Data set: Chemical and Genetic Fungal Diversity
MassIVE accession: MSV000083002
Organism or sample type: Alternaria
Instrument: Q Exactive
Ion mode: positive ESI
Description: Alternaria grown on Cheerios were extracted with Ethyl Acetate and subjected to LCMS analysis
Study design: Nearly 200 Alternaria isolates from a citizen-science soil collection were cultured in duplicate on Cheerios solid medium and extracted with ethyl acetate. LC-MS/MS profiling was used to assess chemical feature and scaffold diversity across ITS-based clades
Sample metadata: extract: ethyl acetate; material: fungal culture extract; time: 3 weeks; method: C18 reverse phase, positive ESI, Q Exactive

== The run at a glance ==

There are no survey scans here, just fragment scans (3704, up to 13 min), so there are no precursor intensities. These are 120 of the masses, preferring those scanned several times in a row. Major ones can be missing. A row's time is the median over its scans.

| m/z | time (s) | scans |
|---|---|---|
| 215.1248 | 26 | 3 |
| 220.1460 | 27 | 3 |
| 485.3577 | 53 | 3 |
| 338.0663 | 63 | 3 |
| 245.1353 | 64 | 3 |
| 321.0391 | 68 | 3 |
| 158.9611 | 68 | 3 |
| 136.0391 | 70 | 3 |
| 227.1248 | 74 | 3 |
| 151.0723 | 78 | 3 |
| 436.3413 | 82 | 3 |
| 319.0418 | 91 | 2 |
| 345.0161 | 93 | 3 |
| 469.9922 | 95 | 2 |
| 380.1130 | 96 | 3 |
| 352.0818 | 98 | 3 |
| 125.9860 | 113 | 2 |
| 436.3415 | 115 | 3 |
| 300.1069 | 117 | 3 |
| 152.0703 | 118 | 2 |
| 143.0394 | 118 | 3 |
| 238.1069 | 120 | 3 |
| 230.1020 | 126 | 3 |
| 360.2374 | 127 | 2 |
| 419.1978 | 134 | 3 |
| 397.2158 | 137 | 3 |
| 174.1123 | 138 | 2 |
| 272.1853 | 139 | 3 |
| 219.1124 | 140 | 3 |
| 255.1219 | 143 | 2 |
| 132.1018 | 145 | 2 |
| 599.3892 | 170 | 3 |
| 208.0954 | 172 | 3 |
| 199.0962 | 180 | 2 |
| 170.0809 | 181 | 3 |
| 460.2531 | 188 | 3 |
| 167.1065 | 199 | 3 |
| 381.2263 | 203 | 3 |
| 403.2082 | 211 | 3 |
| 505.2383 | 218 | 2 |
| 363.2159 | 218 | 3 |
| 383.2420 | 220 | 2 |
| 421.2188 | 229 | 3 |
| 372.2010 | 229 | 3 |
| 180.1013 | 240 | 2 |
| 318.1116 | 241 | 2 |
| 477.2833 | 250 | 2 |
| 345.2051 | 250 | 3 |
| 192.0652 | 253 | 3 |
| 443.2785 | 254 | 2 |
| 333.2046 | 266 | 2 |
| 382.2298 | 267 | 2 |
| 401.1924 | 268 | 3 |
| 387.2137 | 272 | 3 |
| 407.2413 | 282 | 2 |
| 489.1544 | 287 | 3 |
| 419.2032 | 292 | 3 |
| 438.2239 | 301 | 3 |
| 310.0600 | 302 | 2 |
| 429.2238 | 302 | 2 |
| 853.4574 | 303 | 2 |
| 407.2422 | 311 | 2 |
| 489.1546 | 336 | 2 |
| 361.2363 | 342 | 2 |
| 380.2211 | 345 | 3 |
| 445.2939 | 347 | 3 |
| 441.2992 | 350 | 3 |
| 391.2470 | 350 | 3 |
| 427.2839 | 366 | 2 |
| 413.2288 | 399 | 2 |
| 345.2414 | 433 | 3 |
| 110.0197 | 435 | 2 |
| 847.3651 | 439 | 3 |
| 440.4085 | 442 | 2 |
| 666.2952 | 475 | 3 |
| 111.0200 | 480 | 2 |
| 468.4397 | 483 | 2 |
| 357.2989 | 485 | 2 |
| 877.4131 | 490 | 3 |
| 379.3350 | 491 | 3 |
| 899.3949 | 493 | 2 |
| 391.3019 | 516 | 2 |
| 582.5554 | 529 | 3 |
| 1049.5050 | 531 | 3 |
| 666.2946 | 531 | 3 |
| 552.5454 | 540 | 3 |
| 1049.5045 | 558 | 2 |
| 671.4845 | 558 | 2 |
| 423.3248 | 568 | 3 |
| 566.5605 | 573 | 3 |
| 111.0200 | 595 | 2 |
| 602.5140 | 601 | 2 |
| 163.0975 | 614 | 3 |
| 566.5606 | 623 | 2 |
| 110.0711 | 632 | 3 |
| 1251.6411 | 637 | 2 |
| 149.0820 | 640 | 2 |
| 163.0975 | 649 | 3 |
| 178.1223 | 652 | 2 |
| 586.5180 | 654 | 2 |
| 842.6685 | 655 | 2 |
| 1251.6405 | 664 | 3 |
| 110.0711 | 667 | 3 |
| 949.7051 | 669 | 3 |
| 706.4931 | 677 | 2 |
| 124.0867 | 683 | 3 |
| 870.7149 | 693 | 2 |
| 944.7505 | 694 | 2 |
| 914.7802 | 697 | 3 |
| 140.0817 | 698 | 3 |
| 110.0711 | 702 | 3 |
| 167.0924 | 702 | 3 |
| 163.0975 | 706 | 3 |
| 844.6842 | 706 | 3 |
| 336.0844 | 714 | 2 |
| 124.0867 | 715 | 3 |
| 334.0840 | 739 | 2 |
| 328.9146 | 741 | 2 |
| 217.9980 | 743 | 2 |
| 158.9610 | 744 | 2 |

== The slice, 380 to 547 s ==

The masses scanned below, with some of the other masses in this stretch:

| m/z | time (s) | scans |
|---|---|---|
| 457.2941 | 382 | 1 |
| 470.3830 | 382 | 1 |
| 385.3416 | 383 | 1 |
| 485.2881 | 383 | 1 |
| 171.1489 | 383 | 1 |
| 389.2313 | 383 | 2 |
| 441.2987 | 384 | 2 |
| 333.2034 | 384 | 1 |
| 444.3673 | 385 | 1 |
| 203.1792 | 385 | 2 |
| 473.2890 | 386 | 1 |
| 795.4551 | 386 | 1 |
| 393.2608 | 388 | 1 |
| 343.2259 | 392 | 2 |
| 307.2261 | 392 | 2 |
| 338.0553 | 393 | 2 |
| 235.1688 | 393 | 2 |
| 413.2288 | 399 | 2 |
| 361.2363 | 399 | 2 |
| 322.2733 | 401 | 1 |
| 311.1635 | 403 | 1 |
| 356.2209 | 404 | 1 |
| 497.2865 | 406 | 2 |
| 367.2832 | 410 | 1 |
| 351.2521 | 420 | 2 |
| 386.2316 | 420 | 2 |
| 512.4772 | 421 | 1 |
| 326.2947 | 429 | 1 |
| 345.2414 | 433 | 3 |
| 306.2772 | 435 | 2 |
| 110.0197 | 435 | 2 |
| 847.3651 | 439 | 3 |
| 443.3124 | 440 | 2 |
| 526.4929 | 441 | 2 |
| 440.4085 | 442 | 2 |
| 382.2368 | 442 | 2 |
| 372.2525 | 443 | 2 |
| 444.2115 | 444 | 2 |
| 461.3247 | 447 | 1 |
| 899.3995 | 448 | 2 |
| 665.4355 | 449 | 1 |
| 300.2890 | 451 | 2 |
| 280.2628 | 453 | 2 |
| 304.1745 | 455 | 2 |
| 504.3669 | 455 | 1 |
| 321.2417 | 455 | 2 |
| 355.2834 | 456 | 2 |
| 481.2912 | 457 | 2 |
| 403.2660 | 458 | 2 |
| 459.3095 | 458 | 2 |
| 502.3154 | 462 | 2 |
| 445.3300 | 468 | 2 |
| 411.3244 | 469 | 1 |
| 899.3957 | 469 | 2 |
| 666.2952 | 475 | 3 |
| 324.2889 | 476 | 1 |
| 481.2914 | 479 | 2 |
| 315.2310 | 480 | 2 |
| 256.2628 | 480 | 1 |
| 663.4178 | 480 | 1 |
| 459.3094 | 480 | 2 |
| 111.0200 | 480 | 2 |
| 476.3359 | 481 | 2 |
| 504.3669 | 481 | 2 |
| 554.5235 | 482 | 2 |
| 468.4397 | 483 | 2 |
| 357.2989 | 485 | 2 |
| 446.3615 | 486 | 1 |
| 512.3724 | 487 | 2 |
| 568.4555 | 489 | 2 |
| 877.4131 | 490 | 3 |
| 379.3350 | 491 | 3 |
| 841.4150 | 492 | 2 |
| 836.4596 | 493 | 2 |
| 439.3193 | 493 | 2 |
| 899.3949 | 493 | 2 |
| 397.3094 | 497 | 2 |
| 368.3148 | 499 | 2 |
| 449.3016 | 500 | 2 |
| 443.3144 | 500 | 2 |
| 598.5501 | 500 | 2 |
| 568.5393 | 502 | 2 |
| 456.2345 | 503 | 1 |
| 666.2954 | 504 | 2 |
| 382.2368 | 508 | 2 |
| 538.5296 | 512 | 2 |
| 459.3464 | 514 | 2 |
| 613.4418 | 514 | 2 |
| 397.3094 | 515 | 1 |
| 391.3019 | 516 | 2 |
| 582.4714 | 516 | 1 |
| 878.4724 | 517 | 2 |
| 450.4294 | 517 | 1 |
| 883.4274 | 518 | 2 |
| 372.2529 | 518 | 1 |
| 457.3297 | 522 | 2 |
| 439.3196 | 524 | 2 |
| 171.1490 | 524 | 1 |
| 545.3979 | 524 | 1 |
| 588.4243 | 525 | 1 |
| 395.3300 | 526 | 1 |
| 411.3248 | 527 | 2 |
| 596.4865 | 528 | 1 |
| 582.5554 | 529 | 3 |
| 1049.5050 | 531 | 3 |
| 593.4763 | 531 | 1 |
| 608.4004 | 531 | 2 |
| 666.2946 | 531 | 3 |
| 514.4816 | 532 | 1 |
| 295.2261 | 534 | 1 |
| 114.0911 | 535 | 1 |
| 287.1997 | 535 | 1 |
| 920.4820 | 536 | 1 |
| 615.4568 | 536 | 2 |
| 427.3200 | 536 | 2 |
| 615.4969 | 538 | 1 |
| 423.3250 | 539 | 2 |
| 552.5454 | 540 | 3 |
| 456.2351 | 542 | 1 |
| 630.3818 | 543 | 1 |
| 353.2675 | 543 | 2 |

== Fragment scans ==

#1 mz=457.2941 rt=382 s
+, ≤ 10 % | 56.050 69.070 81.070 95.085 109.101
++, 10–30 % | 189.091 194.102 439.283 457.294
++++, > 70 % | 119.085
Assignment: Losses from the precursor: H2O to 439.283. The ion is C28H41O5+. This scan alone may not settle the call.

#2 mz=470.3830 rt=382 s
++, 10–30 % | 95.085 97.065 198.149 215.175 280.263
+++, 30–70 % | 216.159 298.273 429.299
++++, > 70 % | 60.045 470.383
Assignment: A weak lead: Cer 27:2;O4, C27H51NO5, [M+H]+. This scan alone may not settle the call.

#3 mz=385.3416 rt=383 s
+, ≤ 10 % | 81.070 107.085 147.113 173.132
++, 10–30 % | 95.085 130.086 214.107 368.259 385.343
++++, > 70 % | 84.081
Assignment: Assigned ions: 95.085 C7H11+, 84.081 C5H10N+. [M+H]+ of C22H44N2O3; probably Ornithine-C17:0, CCCCCCCCCCCCCCCCC(=O)NC(CCCN)C(=O)O or a near isomer. Likely class: Carboxylic acids and derivatives.

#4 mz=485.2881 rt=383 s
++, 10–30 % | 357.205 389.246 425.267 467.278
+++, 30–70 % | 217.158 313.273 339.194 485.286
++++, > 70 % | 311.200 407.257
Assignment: Losses from the precursor: H2O to 467.278, C2H4O2 to 425.267. Ion formula probably C29H41O6+.

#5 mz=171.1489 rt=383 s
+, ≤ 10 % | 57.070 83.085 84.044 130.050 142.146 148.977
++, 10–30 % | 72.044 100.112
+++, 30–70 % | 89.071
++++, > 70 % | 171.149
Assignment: Tentatively 3-Cyclohexyl-1,1-dimethylurea, CN(C)C(=O)NC1CCCCC1 (C9H18N2O, [M+H]+).
Structure candidates for C9H18N2O [M+H]+, most likely first:
  3-Cyclohexyl-1,1-dimethylurea, CN(C)C(=O)NC1CCCCC1: 0.60
  none of these: 0.40

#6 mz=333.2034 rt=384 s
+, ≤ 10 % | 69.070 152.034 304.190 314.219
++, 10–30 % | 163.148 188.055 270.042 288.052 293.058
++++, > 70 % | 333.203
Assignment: Ion formula probably C18H30NaO4+. This scan alone may not settle the call.

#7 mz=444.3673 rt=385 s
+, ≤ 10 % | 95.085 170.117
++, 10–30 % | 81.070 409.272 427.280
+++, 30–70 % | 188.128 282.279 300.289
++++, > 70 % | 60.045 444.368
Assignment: The ion is C25H50NO5+.

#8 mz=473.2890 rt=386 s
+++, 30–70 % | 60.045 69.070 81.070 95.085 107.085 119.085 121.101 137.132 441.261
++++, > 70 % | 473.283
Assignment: Fragments with one fitting formula: 137.132 C10H17+, 95.085 C7H11+, 81.070 C6H9+, 69.070 C5H9+, 60.045 C2H6NO+.

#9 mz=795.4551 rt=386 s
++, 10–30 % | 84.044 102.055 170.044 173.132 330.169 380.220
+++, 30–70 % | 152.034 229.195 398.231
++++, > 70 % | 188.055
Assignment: Ion formula probably C48H63N2O8+.

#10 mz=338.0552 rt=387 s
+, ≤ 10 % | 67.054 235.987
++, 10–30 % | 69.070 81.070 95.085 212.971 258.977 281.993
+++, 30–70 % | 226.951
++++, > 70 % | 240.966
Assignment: Reads as inorganic or metal-containing ion.

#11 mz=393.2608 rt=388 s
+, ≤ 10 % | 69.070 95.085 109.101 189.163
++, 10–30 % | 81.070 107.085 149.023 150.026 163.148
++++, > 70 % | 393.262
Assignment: Fragment formulas: 163.148 C12H19+, 109.101 C8H13+, 107.085 C8H11+, 95.085 C7H11+, 81.070 C6H9+, 69.070 C5H9+. C21H38NaO5+; most likely C21H38O5 as [M+Na]+. No structure assigned.

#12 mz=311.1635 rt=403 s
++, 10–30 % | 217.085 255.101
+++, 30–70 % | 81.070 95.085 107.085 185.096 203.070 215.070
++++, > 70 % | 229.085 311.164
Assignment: Peaks explained: 229.085 C14H13O3+, 185.096 C13H13O+. The ion is C20H23O3+.

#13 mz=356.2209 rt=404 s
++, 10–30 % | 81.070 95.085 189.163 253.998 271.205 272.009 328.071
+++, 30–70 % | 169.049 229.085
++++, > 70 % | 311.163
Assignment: Losses from the precursor: C2H7N to 311.163. Fragments with one fitting formula: 95.085 C7H11+, 81.070 C6H9+.

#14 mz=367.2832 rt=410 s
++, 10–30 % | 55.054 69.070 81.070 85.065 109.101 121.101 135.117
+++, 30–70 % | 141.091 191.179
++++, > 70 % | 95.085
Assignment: Fragment formulas: 141.091 C8H13O2+, 109.101 C8H13+, 95.085 C7H11+, 81.070 C6H9+. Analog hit: FA 18:2;O | [M+H]+ | delta +70.0419 | +C4H6O. Ion C22H39O4+, neutral C22H38O4. The scaffold is a hypothesis.

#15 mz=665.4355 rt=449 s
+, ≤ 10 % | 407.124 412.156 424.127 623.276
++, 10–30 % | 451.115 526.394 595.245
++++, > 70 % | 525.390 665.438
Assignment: Ion formula probably C39H62NaO7+. Another ion of the same compound would help confirm this.

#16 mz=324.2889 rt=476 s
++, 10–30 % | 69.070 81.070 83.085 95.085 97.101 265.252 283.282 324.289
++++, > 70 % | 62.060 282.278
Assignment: N-acylethanolamine; NAE 18:2; C20H37NO2; [M+H]+.

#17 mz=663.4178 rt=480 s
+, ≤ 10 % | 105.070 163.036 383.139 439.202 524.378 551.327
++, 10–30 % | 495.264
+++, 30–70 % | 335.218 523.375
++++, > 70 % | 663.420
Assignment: Fragments with one fitting formula: 105.070 C8H9+.

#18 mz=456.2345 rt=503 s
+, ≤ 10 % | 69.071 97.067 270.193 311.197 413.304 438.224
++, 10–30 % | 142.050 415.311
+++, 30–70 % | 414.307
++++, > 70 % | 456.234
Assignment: Losses from the precursor: H2O to 438.224. Peaks explained: 438.224 C24H33NNaO5+, 311.197 C19H28NaO2+, 142.050 C6H8NO3+. C24H35NNaO6+; most likely C24H35NO6 as [M+Na]+. No structure assigned.

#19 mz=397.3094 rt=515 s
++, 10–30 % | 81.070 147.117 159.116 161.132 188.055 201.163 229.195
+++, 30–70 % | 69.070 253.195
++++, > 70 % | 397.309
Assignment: The ion is best explained as C27H41O2+.

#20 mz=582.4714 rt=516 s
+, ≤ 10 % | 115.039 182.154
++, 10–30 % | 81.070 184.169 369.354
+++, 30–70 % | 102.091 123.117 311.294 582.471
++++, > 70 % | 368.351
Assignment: Assigned ions: 368.351 C23H46NO2+, 311.294 C20H39O2+, 123.117 C9H15+. The ion is C34H64NO6+.

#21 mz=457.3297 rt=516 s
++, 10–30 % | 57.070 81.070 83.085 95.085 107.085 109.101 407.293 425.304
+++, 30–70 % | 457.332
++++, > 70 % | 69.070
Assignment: C29H45O4+; most likely C29H44O4 as [M+H]+. No structure assigned.
Structure candidates for C29H44O4 [M+H]+, most likely first:
  Calvatianone, COC(=O)CC12OC3=CC(=O)CCC3(C)C1CCC1(C)C(C(C)C=CC(C)C(C)C)CCC12: 0.38
  CCC(C=CC(C)C1CCC2C3CC=C4C(=O)C(O)(C(=O)OC)CC4C3CCC12C)C(C)C: 0.13
  none of these: 0.49

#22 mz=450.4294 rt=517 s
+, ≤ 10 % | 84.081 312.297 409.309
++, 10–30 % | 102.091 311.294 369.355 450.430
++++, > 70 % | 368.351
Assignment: The ion is C29H56NO2+.

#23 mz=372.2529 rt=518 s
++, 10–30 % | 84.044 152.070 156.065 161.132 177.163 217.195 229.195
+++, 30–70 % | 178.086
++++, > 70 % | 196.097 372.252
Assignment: C23H34NO3+; most likely C23H33NO3 as [M+H]+. No structure assigned.

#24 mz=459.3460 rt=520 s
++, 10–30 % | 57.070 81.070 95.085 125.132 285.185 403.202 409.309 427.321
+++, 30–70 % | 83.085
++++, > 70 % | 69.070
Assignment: Assigned product ions: 409.309 C28H41O2+, 83.085 C6H11+, 69.070 C5H9+, 57.070 C4H9+. The ion is C29H47O4+.

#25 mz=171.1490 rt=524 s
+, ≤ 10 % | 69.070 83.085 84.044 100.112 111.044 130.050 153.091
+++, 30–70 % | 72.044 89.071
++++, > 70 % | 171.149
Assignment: Fragments: 89.071 C3H9N2O+, 83.085 C6H11+, 72.044 C3H6NO+. C9H19N2O+; most likely C9H18N2O as [M+H]+. No structure assigned.
Structure candidates for C9H18N2O [M+H]+, most likely first:
  3-Cyclohexyl-1,1-dimethylurea, CN(C)C(=O)NC1CCCCC1: 0.14
  none of these: 0.86

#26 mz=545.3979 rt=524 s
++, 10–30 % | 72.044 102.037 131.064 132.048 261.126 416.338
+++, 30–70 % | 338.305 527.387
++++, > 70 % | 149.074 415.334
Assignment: C29H57N2O5S+; most likely C29H56N2O5S as [M+H]+. No structure assigned. Likely class: Fatty Acyls.
Structure candidates for C29H56N2O5S [M+H]+, most likely first:
  CCCCCCCCCCCCCCCCCC(=O)SCCNC(=O)CCNC(=O)C(O)C(C)(C)CO (in silico): 0.21
  none of these: 0.79

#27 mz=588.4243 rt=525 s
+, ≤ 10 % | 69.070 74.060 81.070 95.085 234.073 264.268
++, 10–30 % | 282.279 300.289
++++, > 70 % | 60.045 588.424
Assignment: Ion formula probably C35H58NO6+.

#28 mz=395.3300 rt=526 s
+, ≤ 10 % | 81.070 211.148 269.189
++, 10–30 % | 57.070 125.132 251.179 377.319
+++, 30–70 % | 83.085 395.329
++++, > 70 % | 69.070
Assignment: Assigned product ions: 251.179 C19H23+, 83.085 C6H11+, 69.070 C5H9+, 57.070 C4H9+. C28H43O+; most likely C28H42O as [M+H]+. No structure assigned. Likely class: Steroids and steroid derivatives.
Structure candidates, most likely first:
  CC(C)C(C)C=CC(C)C1CC=C2C3=C(CCC21C)C1(C)CCC(O)CC1=CC3 as [M+H]+: 0.34
  Cerevisterol, CC(C)C(C)C=CC(C)C1CCC2C3=CC(O)C4(O)CC(O)CCC4(C)C3CCC21C as [M+H-2H2O]+: 0.14
  none of these: 0.52

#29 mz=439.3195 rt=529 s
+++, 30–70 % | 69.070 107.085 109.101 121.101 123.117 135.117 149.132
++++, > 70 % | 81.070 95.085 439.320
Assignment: This mass peaks at the same time as that of scan 21, and the two masses fit one molecule, C29H44O4, as [M+H]+ there and [M+H-H2O]+ here. So this ion is probably C29H43O3+.

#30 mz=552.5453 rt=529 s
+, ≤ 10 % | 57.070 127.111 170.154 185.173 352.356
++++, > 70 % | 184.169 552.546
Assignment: Peaks explained: 352.356 C23H46NO+, 184.169 C11H22NO+, 170.154 C10H20NO+, 127.111 C8H15O+. C34H70N3O2+; most likely C34H69N3O2 as [M+H]+. No structure assigned. Likely class: Fatty Acyls.

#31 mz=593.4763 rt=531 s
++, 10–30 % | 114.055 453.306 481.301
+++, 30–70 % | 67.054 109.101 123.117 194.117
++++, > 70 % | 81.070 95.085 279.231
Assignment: The ion is C36H65O6+.

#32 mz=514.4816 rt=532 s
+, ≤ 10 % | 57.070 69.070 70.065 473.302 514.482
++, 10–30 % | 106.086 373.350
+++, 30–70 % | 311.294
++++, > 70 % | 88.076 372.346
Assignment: Ion formula probably C31H64NO4+. Another ion of the same compound would help confirm this.

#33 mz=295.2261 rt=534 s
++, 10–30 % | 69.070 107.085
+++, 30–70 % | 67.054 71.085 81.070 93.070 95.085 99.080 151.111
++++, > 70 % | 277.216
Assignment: The ion is C18H31O3+. May be an in-source fragment.

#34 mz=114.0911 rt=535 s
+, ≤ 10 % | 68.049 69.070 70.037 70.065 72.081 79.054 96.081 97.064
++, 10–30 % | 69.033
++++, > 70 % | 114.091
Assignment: The ion is C6H12NO+.

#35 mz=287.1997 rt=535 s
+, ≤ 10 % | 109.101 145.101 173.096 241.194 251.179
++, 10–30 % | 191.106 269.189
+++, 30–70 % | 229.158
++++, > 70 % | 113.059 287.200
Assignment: The ion is C19H27O2+.

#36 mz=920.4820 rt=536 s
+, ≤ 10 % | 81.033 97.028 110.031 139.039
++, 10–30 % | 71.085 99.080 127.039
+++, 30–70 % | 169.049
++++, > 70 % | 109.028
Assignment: Fragment formulas: 169.049 C8H9O4+, 139.039 C7H7O3+, 127.039 C6H7O3+, 109.028 C6H5O2+, 99.080 C6H11O+, 71.085 C5H11+. C44H74NO19+; most likely C44H70O19 as [M+NH4]+. No structure assigned. Likely class: Saccharolipids.

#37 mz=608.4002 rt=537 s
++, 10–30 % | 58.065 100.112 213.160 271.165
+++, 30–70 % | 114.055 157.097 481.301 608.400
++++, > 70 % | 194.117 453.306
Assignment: Peaks explained: 453.306 C23H41N4O5+, 194.117 C11H16NO2+. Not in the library, but it fragments like Destruxin B (CCC(C)C1NC(=O)C2CCCN2C(=O)C(CC(C)C)OC(=O)CCNC(=O)C(C)N(C)C(=O)C(C(C)C)N(C)C1=O) offset by +14.0157 = +CH2. Likely C31H53N5O7, observed as [M+H]+. Most simply one more CH2 (methylated form or homolog), position undetermined. Treat the relationship as a lead only.

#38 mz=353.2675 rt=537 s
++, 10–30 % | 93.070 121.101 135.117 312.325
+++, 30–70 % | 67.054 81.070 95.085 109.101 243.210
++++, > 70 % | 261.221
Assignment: The ion is C21H37O4+. Likely class: Fatty Acyls.

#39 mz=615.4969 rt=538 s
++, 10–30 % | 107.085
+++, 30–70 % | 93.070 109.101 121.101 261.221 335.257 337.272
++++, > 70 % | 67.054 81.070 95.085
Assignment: Peaks explained: 95.085 C7H11+, 81.070 C6H9+, 67.054 C5H7+. The ion is C39H67O5+. Likely class: Glycerolipids.

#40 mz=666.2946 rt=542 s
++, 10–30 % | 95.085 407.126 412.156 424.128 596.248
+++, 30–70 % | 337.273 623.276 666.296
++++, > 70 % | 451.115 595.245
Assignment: Fragments: 424.128 C12H26NO15+, 337.273 C21H37O3+, 95.085 C7H11+. Formula only (level 4): ion C29H48NO16+; adduct uncertain.

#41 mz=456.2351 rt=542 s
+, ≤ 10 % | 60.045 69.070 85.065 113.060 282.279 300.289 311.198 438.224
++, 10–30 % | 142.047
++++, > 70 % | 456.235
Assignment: Losses from the precursor: H2O to 438.224. Ion formula probably C26H34NO6+. This scan alone may not settle the call.

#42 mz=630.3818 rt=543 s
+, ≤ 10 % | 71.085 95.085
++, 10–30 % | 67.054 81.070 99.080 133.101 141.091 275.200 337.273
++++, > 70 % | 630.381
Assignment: C31H53N5NaO7+; most likely C31H53N5O7 as [M+Na]+. No structure assigned. Likely class: Peptidomimetics. Another ion of the same compound would help confirm this.

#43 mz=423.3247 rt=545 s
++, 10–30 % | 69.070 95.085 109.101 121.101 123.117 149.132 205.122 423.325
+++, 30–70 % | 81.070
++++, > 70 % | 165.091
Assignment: The ion is C29H43O2+. Likely class: Prenol lipids.

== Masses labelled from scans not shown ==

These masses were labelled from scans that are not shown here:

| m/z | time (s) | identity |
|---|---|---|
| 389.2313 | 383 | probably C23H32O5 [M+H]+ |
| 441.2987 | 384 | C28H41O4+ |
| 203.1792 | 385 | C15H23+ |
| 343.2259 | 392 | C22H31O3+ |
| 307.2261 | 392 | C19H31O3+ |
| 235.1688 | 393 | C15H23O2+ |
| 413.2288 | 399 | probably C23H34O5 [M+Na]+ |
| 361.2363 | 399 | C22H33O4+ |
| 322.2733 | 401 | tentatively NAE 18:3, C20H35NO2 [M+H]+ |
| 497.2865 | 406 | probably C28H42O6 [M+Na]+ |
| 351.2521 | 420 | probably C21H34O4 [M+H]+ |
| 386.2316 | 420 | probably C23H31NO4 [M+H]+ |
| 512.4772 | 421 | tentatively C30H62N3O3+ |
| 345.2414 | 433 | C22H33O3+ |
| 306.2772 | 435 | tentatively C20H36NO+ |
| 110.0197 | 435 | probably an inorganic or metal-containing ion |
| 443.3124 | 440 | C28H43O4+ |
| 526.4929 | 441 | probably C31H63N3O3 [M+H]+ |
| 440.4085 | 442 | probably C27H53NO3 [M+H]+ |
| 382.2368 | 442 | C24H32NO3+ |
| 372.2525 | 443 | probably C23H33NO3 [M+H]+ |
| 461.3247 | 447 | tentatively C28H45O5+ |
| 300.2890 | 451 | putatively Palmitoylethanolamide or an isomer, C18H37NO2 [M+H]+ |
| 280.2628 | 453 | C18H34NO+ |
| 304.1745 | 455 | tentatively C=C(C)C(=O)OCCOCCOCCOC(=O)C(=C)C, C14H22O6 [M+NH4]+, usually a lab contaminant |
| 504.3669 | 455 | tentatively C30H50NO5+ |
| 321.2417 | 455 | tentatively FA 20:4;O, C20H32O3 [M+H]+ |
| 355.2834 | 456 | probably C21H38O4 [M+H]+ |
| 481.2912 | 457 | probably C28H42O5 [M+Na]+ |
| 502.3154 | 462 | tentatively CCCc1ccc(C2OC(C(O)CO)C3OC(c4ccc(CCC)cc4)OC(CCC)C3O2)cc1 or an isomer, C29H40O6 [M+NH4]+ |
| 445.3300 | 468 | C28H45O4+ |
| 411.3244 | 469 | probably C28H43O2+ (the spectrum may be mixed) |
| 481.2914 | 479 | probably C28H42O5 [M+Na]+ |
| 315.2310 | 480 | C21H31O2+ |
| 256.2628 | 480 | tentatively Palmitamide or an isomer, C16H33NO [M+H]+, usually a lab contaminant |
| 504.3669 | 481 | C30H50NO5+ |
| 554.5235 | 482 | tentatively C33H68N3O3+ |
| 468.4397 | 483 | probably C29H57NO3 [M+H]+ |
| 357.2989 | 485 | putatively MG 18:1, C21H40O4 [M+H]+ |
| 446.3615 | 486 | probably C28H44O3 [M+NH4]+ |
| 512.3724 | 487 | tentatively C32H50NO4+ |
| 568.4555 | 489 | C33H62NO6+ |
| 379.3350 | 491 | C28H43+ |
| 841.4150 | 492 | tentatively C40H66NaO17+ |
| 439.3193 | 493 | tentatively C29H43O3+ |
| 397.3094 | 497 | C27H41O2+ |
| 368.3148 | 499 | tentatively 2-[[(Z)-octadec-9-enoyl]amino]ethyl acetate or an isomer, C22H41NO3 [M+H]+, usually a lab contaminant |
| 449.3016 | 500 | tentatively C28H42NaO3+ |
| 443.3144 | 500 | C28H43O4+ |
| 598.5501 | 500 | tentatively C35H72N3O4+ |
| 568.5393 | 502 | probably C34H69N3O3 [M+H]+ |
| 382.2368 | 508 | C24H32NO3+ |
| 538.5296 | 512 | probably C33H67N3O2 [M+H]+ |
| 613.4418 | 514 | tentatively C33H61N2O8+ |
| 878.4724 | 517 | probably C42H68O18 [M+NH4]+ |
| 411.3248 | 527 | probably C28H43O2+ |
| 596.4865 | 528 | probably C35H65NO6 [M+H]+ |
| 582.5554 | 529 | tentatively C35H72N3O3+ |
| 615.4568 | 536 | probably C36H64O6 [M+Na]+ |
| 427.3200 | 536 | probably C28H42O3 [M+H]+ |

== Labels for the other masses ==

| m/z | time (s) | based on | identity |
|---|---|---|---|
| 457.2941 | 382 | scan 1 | probably C28H41O5+ |
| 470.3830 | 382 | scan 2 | tentatively Cer 27:2;O4, C27H51NO5 [M+H]+ |
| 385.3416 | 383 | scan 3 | likely Ornithine-C17:0 or an isomer, C22H44N2O3 [M+H]+ |
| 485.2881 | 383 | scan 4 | tentatively C29H41O6+ |
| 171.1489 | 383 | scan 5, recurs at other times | tentatively 3-Cyclohexyl-1,1-dimethylurea, C9H18N2O [M+H]+ (perhaps background, or a peak's tail) |
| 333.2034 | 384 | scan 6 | tentatively C18H30NaO4+ |
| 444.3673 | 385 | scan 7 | C25H50NO5+ |
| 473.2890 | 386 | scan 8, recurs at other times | unlabelled (perhaps background, or a peak's tail) |
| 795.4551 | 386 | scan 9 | tentatively C48H63N2O8+ |
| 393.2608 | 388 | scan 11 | probably C21H38O5 [M+Na]+ |
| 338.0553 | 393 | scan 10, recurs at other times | probably an inorganic or metal-containing ion (perhaps background, or a peak's tail) |
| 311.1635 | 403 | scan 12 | C20H23O3+ |
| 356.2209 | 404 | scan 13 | unlabelled |
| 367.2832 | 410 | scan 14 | probably C22H38O4 [M+H]+ |
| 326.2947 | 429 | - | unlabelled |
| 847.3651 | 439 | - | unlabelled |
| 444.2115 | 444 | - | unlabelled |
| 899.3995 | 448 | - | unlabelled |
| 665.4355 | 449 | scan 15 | tentatively C39H62NaO7+ |
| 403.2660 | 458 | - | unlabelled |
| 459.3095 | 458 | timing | probably [M+H]+ of the molecule that gives 481.2912 (C28H42O5) |
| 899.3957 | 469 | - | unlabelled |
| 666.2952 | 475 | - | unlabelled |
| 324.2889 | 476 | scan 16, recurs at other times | NAE 18:2, C20H37NO2 [M+H]+ (perhaps background, or a peak's tail) |
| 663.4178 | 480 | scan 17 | unlabelled |
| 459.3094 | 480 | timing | probably [M+H]+ of the molecule that gives 481.2914 (C28H42O5) |
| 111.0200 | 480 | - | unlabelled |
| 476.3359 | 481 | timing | probably [M+NH4]+ of the molecule that gives 481.2914 (C28H42O5) |
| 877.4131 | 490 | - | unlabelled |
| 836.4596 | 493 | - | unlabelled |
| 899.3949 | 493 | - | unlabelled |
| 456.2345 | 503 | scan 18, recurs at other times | probably C24H35NO6 [M+Na]+ (perhaps background, or a peak's tail) |
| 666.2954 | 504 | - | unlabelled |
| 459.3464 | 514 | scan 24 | C29H47O4+ |
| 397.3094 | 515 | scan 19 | C27H41O2+ |
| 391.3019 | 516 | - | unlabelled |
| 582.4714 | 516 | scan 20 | C34H64NO6+ |
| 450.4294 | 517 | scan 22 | C29H56NO2+ |
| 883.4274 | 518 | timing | probably [M+Na]+ of the molecule that gives 878.4724 (C42H68O18) |
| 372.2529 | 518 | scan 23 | probably C23H33NO3 [M+H]+ |
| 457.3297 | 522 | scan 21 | probably C29H44O4 [M+H]+ |
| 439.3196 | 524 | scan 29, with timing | probably [M+H-H2O]+ of the molecule that gives 457.3297 (C29H44O4) |
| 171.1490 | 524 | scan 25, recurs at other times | probably C9H18N2O [M+H]+ (perhaps background, or a peak's tail) |
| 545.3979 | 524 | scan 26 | probably C29H56N2O5S [M+H]+ |
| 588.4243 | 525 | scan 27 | tentatively C35H58NO6+ |
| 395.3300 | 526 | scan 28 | probably C28H42O [M+H]+ |
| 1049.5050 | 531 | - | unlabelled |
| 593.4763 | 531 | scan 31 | C36H65O6+ |
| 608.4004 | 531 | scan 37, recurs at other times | probably C31H53N5O7 [M+H]+ (perhaps background, or a peak's tail) |
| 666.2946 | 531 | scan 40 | C29H48NO16+ |
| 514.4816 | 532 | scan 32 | tentatively C31H64NO4+ |
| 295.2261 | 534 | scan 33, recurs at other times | C18H31O3+ (perhaps background, or a peak's tail) |
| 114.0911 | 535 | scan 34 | C6H12NO+ |
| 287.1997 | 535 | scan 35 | C19H27O2+ |
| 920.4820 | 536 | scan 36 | probably C44H70O19 [M+NH4]+ |
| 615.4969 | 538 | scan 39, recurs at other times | C39H67O5+ (perhaps background, or a peak's tail) |
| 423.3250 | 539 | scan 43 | C29H43O2+ |
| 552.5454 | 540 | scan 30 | probably C34H69N3O2 [M+H]+ |
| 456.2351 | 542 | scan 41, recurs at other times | tentatively C26H34NO6+ (perhaps background, or a peak's tail) |
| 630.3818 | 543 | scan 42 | probably C31H53N5O7 [M+Na]+ |
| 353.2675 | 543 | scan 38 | C21H37O4+ |

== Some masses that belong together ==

- At 457 s, 2 masses probably come from one molecule, C28H42O5: 481.2912 [M+Na]+ and 459.3095 [M+H]+.
- At 479 s, 3 masses probably come from one molecule, C28H42O5: 481.2914 [M+Na]+, 459.3094 [M+H]+ and 476.3359 [M+NH4]+.
- At 517 s, 2 masses probably come from one molecule, C42H68O18: 878.4724 [M+NH4]+ and 883.4274 [M+Na]+.
- At 522 s, 2 masses probably come from one molecule, C29H44O4: 457.3297 [M+H]+ and 439.3196 [M+H-H2O]+.